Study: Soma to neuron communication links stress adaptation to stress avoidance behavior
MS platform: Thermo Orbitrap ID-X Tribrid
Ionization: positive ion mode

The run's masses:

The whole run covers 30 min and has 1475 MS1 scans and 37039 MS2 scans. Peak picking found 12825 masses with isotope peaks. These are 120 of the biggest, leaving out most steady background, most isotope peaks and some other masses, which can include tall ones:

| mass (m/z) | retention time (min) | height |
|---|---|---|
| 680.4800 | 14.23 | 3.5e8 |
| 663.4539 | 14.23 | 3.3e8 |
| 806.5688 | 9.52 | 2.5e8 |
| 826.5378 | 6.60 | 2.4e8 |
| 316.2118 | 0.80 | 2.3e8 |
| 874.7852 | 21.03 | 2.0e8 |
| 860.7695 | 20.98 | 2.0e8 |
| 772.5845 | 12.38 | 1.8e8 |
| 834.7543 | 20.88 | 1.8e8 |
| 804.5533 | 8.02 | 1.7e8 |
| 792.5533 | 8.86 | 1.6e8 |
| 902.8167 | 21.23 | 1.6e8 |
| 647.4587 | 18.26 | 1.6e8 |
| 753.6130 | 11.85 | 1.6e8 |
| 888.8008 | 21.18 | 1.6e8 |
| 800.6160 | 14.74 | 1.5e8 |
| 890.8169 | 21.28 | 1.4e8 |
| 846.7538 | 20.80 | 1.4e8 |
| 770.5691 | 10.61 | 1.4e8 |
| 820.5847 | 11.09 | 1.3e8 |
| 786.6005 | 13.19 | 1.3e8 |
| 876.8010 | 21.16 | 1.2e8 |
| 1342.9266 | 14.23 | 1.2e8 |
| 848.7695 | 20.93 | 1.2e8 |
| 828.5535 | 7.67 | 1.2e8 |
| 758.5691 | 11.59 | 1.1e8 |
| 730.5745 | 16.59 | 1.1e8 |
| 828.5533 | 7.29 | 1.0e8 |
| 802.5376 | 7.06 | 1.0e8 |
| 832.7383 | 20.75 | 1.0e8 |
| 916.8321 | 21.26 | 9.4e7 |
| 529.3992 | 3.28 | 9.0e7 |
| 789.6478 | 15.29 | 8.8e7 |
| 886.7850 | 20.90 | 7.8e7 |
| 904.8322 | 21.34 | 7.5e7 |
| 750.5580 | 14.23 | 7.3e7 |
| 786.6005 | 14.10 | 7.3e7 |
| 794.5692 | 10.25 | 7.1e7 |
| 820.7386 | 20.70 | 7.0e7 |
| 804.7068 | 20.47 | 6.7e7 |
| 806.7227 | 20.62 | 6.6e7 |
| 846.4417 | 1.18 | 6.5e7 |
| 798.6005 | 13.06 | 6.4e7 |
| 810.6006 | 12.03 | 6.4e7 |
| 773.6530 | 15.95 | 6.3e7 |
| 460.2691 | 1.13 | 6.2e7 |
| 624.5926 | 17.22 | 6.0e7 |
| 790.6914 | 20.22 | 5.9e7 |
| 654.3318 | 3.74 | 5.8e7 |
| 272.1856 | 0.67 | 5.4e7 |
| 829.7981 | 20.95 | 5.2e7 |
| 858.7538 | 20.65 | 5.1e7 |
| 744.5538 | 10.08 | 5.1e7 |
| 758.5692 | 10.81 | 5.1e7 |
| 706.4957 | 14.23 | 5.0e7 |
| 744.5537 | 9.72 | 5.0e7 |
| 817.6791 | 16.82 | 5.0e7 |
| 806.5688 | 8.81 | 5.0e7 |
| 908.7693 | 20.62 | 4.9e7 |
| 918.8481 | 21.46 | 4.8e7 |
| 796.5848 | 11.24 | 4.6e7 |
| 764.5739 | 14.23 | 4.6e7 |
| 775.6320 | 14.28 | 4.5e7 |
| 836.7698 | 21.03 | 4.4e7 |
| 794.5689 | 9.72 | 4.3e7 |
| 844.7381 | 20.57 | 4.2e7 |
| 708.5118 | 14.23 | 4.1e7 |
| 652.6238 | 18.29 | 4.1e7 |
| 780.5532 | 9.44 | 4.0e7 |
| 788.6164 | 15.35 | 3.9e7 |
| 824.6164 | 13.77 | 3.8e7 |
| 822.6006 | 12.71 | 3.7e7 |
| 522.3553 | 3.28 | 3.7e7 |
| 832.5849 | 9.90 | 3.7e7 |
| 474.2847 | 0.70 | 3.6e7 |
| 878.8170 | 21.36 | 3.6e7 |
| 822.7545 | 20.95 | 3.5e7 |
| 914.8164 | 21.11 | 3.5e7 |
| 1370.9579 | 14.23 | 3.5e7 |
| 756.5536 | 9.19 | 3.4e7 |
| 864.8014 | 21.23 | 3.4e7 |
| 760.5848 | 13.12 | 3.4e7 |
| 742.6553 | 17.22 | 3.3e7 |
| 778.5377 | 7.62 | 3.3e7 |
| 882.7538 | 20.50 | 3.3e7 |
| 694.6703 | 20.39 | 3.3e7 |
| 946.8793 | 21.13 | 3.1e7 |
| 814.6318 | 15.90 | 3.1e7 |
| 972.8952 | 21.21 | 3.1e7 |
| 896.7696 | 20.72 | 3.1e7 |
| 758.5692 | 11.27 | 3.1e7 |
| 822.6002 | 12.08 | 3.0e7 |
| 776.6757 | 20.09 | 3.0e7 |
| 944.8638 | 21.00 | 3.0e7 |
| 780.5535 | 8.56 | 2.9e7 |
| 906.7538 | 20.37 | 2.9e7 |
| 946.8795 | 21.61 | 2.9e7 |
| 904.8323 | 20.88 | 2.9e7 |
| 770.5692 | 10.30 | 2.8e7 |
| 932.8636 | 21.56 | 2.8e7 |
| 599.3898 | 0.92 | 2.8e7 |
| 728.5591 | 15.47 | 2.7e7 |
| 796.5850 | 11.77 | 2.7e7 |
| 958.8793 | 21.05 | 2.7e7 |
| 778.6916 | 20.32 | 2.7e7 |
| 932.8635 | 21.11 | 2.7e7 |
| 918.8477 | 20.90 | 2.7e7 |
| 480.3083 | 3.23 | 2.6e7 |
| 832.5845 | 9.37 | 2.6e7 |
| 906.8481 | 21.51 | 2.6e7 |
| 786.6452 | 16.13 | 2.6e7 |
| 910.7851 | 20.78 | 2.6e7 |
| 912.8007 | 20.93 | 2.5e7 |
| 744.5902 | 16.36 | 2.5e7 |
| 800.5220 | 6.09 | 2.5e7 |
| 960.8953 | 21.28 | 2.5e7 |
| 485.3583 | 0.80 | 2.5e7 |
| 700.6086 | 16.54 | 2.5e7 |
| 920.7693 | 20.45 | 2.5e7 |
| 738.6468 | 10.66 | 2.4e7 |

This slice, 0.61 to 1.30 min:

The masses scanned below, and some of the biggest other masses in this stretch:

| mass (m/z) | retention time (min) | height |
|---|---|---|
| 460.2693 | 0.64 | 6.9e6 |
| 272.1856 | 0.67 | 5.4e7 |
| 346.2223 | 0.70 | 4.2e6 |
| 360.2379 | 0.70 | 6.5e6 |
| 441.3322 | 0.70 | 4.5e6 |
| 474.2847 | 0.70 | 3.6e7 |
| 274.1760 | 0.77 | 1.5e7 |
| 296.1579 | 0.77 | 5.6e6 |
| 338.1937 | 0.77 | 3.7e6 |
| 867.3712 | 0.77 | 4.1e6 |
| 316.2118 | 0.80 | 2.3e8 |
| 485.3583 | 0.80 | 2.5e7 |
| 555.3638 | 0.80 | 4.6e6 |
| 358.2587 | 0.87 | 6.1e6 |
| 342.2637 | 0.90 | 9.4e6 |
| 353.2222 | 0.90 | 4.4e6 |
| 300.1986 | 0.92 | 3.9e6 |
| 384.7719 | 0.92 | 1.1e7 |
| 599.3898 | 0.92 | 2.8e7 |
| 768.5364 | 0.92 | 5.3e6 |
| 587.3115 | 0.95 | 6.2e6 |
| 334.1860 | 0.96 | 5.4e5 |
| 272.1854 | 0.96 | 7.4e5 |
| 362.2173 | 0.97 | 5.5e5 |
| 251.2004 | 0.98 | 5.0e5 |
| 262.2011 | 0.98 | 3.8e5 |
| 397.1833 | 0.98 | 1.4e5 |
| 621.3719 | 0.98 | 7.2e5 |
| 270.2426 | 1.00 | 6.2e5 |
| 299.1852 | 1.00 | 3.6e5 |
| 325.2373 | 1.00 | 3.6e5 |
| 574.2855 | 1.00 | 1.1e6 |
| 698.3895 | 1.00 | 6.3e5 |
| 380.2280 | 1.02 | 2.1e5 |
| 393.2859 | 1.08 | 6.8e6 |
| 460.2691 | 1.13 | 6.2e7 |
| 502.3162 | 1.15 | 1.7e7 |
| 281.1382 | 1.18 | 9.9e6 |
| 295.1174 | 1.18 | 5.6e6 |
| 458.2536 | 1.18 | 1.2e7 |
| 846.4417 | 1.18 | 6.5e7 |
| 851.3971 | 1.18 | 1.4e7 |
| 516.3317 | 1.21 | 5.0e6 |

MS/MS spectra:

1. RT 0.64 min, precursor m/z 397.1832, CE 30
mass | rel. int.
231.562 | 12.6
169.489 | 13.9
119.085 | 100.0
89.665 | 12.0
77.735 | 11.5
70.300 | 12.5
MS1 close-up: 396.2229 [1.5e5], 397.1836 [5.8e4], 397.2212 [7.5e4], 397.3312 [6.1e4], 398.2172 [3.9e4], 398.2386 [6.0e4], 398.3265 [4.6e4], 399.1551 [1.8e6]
Ion formula probably C18H30NaO8+. Another ion of the same compound would help confirm this. Confidence 0.73. The spectrum may be mixed.
Annotated peaks: m/z 119.085 C9H11+

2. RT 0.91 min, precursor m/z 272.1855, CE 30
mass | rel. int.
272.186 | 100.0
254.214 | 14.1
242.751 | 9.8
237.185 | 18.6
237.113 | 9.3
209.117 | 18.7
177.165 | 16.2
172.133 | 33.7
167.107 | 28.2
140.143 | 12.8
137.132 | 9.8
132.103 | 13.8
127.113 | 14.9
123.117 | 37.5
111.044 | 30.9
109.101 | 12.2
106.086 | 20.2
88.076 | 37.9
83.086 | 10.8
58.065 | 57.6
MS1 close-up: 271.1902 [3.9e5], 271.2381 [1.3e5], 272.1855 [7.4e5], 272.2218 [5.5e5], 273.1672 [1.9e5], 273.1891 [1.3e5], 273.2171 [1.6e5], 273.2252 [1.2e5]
Ion formula C14H26NO4+; adduct and structure open. Confidence 0.95.
Annotated peaks: m/z 58.065 C3H8N+ | m/z 83.086 C6H11+ | m/z 88.076 C4H10NO+ | m/z 106.086 C4H12NO2+ | m/z 109.101 C8H13+ | m/z 111.044 C6H7O2+ | m/z 123.117 C9H15+ | m/z 132.103 C6H14NO2+ | m/z 137.132 C10H17+ | m/z 140.143 C9H18N+ | m/z 167.107 C10H15O2+ | m/z 172.133 C9H18NO2+ | m/z 209.117 C12H17O3+ | m/z 272.186 C14H26NO4+ (precursor)

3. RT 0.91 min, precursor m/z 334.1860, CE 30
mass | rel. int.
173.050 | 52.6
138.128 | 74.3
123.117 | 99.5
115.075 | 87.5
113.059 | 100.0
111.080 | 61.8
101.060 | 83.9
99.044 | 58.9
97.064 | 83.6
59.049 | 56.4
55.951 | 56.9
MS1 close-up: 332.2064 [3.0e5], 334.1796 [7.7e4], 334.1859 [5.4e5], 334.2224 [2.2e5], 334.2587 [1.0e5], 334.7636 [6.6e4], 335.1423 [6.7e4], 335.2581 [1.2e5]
Ion formula C15H28NO7+; adduct and structure open. This scan alone may not settle the call. Confidence 0.95.
Annotated peaks: m/z 59.049 C3H7O+ | m/z 97.064 C6H9O+ | m/z 99.044 C5H7O2+ | m/z 101.060 C5H9O2+ | m/z 111.080 C7H11O+ | m/z 113.059 C6H9O2+ | m/z 115.075 C6H11O2+ | m/z 123.117 C9H15+

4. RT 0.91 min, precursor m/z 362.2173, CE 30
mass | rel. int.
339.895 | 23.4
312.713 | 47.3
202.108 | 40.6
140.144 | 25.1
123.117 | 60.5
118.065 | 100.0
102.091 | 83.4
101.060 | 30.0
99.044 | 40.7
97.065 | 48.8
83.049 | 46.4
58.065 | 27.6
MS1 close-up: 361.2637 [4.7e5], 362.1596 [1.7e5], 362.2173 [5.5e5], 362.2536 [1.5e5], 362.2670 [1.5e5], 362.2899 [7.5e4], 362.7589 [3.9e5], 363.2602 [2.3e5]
Ion formula C17H32NO7+; adduct and structure open. This scan alone may not settle the call. Confidence 0.95. The spectrum may be mixed.
Annotated peaks: m/z 83.049 C5H7O+ | m/z 97.065 C6H9O+ | m/z 99.044 C5H7O2+ | m/z 101.060 C5H9O2+ | m/z 123.117 C9H15+

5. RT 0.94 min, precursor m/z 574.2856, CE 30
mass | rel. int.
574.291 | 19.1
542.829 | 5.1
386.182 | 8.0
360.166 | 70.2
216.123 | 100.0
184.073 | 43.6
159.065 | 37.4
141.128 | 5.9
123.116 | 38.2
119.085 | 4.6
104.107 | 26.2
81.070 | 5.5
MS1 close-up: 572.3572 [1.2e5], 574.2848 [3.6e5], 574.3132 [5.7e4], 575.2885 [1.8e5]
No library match. No formula scored well. Low-mass fragments fit 159.065 C7H11O4+, 123.116 C9H15+, 104.107 C5H14NO+, 81.070 C6H9+. Possible markers: 104.107 (choline).

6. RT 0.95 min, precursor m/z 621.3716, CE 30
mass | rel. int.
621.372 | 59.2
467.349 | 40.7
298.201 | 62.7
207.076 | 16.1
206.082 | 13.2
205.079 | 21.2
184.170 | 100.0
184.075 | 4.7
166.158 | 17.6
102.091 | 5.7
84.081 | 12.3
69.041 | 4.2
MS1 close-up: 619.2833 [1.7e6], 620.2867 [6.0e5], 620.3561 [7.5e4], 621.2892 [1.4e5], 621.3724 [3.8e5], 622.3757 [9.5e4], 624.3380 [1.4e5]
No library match. No formula scored well. Low-mass fragments fit 166.158 C11H20N+, 102.091 C5H12NO+, 84.081 C5H10N+.

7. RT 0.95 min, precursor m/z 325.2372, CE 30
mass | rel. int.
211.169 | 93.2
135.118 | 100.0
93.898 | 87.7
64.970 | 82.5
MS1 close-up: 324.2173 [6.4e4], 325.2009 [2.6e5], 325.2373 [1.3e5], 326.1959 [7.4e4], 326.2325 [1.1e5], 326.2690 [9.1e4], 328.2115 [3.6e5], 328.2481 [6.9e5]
Ion formula C19H33O4+; adduct and structure open. This scan alone may not settle the call. The spectrum may be mixed.

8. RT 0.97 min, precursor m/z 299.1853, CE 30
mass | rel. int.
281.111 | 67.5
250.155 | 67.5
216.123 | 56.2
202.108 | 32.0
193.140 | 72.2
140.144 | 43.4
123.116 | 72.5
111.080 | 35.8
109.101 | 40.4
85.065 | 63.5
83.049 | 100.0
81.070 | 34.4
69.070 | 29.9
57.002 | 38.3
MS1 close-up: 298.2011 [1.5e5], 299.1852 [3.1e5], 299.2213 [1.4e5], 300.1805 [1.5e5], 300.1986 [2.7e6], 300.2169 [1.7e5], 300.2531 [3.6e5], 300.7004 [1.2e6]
Ion formula C16H27O5+; adduct and structure open. Another ion of the same compound would help confirm this. Confidence 0.97.
Annotated peaks: m/z 69.070 C5H9+ | m/z 81.070 C6H9+ | m/z 83.049 C5H7O+ | m/z 85.065 C5H9O+ | m/z 109.101 C8H13+ | m/z 111.080 C7H11O+ | m/z 123.116 C9H15+ | m/z 250.155 C15H22O3+•

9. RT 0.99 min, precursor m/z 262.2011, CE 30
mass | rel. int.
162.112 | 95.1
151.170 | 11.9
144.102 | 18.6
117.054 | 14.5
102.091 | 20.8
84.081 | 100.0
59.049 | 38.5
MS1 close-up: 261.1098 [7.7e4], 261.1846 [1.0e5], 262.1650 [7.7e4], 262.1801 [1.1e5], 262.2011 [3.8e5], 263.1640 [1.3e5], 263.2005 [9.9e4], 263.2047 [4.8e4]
Ion formula probably C13H28NO4+. Confidence 0.81.
Annotated peaks: m/z 59.049 C3H7O+ | m/z 84.081 C5H10N+ | m/z 102.091 C5H12NO+ | m/z 117.054 C5H9O3+ | m/z 144.102 C7H14NO2+ | m/z 162.112 C7H16NO3+

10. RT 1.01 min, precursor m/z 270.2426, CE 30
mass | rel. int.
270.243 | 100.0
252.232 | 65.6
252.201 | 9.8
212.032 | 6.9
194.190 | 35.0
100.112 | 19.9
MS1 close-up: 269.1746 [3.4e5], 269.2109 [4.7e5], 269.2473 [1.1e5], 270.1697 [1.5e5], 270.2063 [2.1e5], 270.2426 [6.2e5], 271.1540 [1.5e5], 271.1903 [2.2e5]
Ion formula C16H32NO2+; adduct and structure open. Confidence 0.98.
Annotated peaks: m/z 100.112 C6H14N+ | m/z 194.190 C13H24N+ | m/z 252.232 C16H30NO+ | m/z 270.243 C16H32NO2+ (precursor)

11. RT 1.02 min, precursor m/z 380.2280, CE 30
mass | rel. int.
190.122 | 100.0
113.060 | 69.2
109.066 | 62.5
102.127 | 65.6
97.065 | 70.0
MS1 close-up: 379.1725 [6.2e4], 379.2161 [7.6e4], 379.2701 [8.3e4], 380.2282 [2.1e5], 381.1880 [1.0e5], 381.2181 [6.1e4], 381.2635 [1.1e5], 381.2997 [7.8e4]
Ion formula C17H34NO8+; adduct and structure open. Another ion of the same compound would help confirm this. Confidence 0.92.
Annotated peaks: m/z 97.065 C6H9O+ | m/z 102.127 C6H16N+ | m/z 113.060 C6H9O2+ | m/z 190.122 C12H16NO+

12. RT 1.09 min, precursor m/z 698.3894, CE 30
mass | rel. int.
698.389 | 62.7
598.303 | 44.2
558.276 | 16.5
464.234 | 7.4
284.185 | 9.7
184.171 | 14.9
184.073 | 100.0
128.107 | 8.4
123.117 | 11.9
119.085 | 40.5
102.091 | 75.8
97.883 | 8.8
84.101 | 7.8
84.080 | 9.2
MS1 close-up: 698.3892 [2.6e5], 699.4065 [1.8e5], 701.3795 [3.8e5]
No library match. No formula scored well. Low-mass fragments fit 128.107 C7H14NO+, 123.117 C9H15+, 102.091 C5H12NO+, 84.080 C5H10N+.

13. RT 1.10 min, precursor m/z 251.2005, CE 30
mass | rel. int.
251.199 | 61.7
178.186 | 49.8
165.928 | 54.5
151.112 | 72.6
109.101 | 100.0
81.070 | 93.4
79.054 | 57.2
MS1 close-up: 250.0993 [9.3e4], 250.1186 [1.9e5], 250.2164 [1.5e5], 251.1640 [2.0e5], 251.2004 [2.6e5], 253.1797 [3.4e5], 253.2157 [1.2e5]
Ion formula probably C16H27O2+. Confidence 0.86.
Possible structures for C16H26O2 [M+H]+ (probability): COC1(C2=CCC(CO)=CC2)CCC(C)C1(C)C, p=0.12 | Methyl isodrimeninol, COC1OCC2=CCC3C(C)(C)CCCC3(C)C21, p=0.11 | CC1CC=CCC1C(O)C1(CO)CC=CCC1C, p=0.11 | CC1CC(C)C(C(=O)OC2(C)CC3CCC2C3)C1, p=0.04 | none of these, p=0.62
Annotated peaks: m/z 79.054 C6H7+ | m/z 81.070 C6H9+ | m/z 109.101 C8H13+ | m/z 151.112 C10H15O+ | m/z 251.199 C16H27O2+ (precursor)

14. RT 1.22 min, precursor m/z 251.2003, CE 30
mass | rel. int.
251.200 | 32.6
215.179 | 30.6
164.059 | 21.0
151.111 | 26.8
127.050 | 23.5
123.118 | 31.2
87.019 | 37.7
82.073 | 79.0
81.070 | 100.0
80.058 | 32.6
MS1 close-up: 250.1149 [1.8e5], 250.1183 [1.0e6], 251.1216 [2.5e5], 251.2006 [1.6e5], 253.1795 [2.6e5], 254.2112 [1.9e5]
Ion formula probably C16H27O2+. This scan alone may not settle the call. The spectrum may be mixed.

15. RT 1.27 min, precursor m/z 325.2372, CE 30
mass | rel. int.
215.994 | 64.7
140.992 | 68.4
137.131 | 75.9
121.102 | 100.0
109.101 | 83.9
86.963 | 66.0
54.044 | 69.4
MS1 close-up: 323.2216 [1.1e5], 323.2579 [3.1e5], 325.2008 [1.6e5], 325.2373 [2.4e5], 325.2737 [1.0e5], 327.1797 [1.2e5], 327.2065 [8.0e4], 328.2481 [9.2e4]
Ion formula probably C19H33O4+. This scan alone may not settle the call. Some main peaks are unassigned, so the spectrum may be mixed. The spectrum may be mixed.

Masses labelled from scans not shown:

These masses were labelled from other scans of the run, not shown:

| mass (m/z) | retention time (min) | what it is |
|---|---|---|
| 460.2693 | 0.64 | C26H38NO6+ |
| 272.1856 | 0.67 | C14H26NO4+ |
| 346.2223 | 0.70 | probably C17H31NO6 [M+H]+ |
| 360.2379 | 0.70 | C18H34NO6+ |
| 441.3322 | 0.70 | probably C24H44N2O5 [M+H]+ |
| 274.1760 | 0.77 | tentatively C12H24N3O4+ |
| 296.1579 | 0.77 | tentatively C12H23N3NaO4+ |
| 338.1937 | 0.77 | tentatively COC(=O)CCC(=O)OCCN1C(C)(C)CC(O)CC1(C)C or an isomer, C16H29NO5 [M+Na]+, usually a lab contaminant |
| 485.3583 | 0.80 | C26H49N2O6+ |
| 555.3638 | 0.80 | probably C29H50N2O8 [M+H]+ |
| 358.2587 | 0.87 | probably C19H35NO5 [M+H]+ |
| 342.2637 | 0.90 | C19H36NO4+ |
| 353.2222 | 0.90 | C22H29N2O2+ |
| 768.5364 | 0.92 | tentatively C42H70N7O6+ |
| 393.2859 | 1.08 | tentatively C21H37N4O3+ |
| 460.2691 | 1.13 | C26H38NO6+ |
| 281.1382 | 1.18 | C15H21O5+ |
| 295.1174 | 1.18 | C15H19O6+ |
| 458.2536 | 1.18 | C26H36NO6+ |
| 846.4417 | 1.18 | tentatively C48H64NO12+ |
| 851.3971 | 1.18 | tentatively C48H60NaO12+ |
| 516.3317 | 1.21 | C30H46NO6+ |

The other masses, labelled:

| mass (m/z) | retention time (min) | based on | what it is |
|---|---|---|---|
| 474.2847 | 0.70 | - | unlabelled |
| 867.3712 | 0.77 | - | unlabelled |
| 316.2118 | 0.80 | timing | probably [M+H]+ of the molecule that gives 338.1937 (tentatively COC(=O)CCC(=O)OCCN1C(C)(C)CC(O)CC1(C)C or an isomer), usually a lab contaminant |
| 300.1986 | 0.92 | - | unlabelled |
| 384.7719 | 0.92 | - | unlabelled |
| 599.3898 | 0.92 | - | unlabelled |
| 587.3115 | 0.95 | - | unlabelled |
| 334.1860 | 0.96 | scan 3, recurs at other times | probably C15H28NO7+ (perhaps background, or a peak's tail) |
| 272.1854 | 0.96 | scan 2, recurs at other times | C14H26NO4+ (perhaps background, or a peak's tail) |
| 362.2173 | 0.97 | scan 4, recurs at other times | probably C17H32NO7+ (the spectrum may be mixed) (perhaps background, or a peak's tail) |
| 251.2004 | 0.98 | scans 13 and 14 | tentatively C16H27O2+ |
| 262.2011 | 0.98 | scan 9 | tentatively C13H28NO4+ |
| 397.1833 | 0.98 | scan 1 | tentatively C18H30NaO8+ (the spectrum may be mixed) |
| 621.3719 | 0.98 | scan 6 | unlabelled |
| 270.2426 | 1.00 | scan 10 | C16H32NO2+ |
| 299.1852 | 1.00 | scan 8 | probably C16H27O5+ |
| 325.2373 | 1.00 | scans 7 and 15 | probably C19H33O4+ (the spectrum may be mixed) |
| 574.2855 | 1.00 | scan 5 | unlabelled |
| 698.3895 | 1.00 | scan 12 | unlabelled |
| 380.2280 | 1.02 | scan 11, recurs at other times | probably C17H34NO8+ (perhaps background, or a peak's tail) |
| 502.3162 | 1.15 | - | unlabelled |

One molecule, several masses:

- At 0.77 min, 2 masses probably come from one molecule, tentatively COC(=O)CCC(=O)OCCN1C(C)(C)CC(O)CC1(C)C or an isomer (C16H29NO5), usually a lab contaminant: 338.1937 [M+Na]+ and 316.2118 [M+H]+.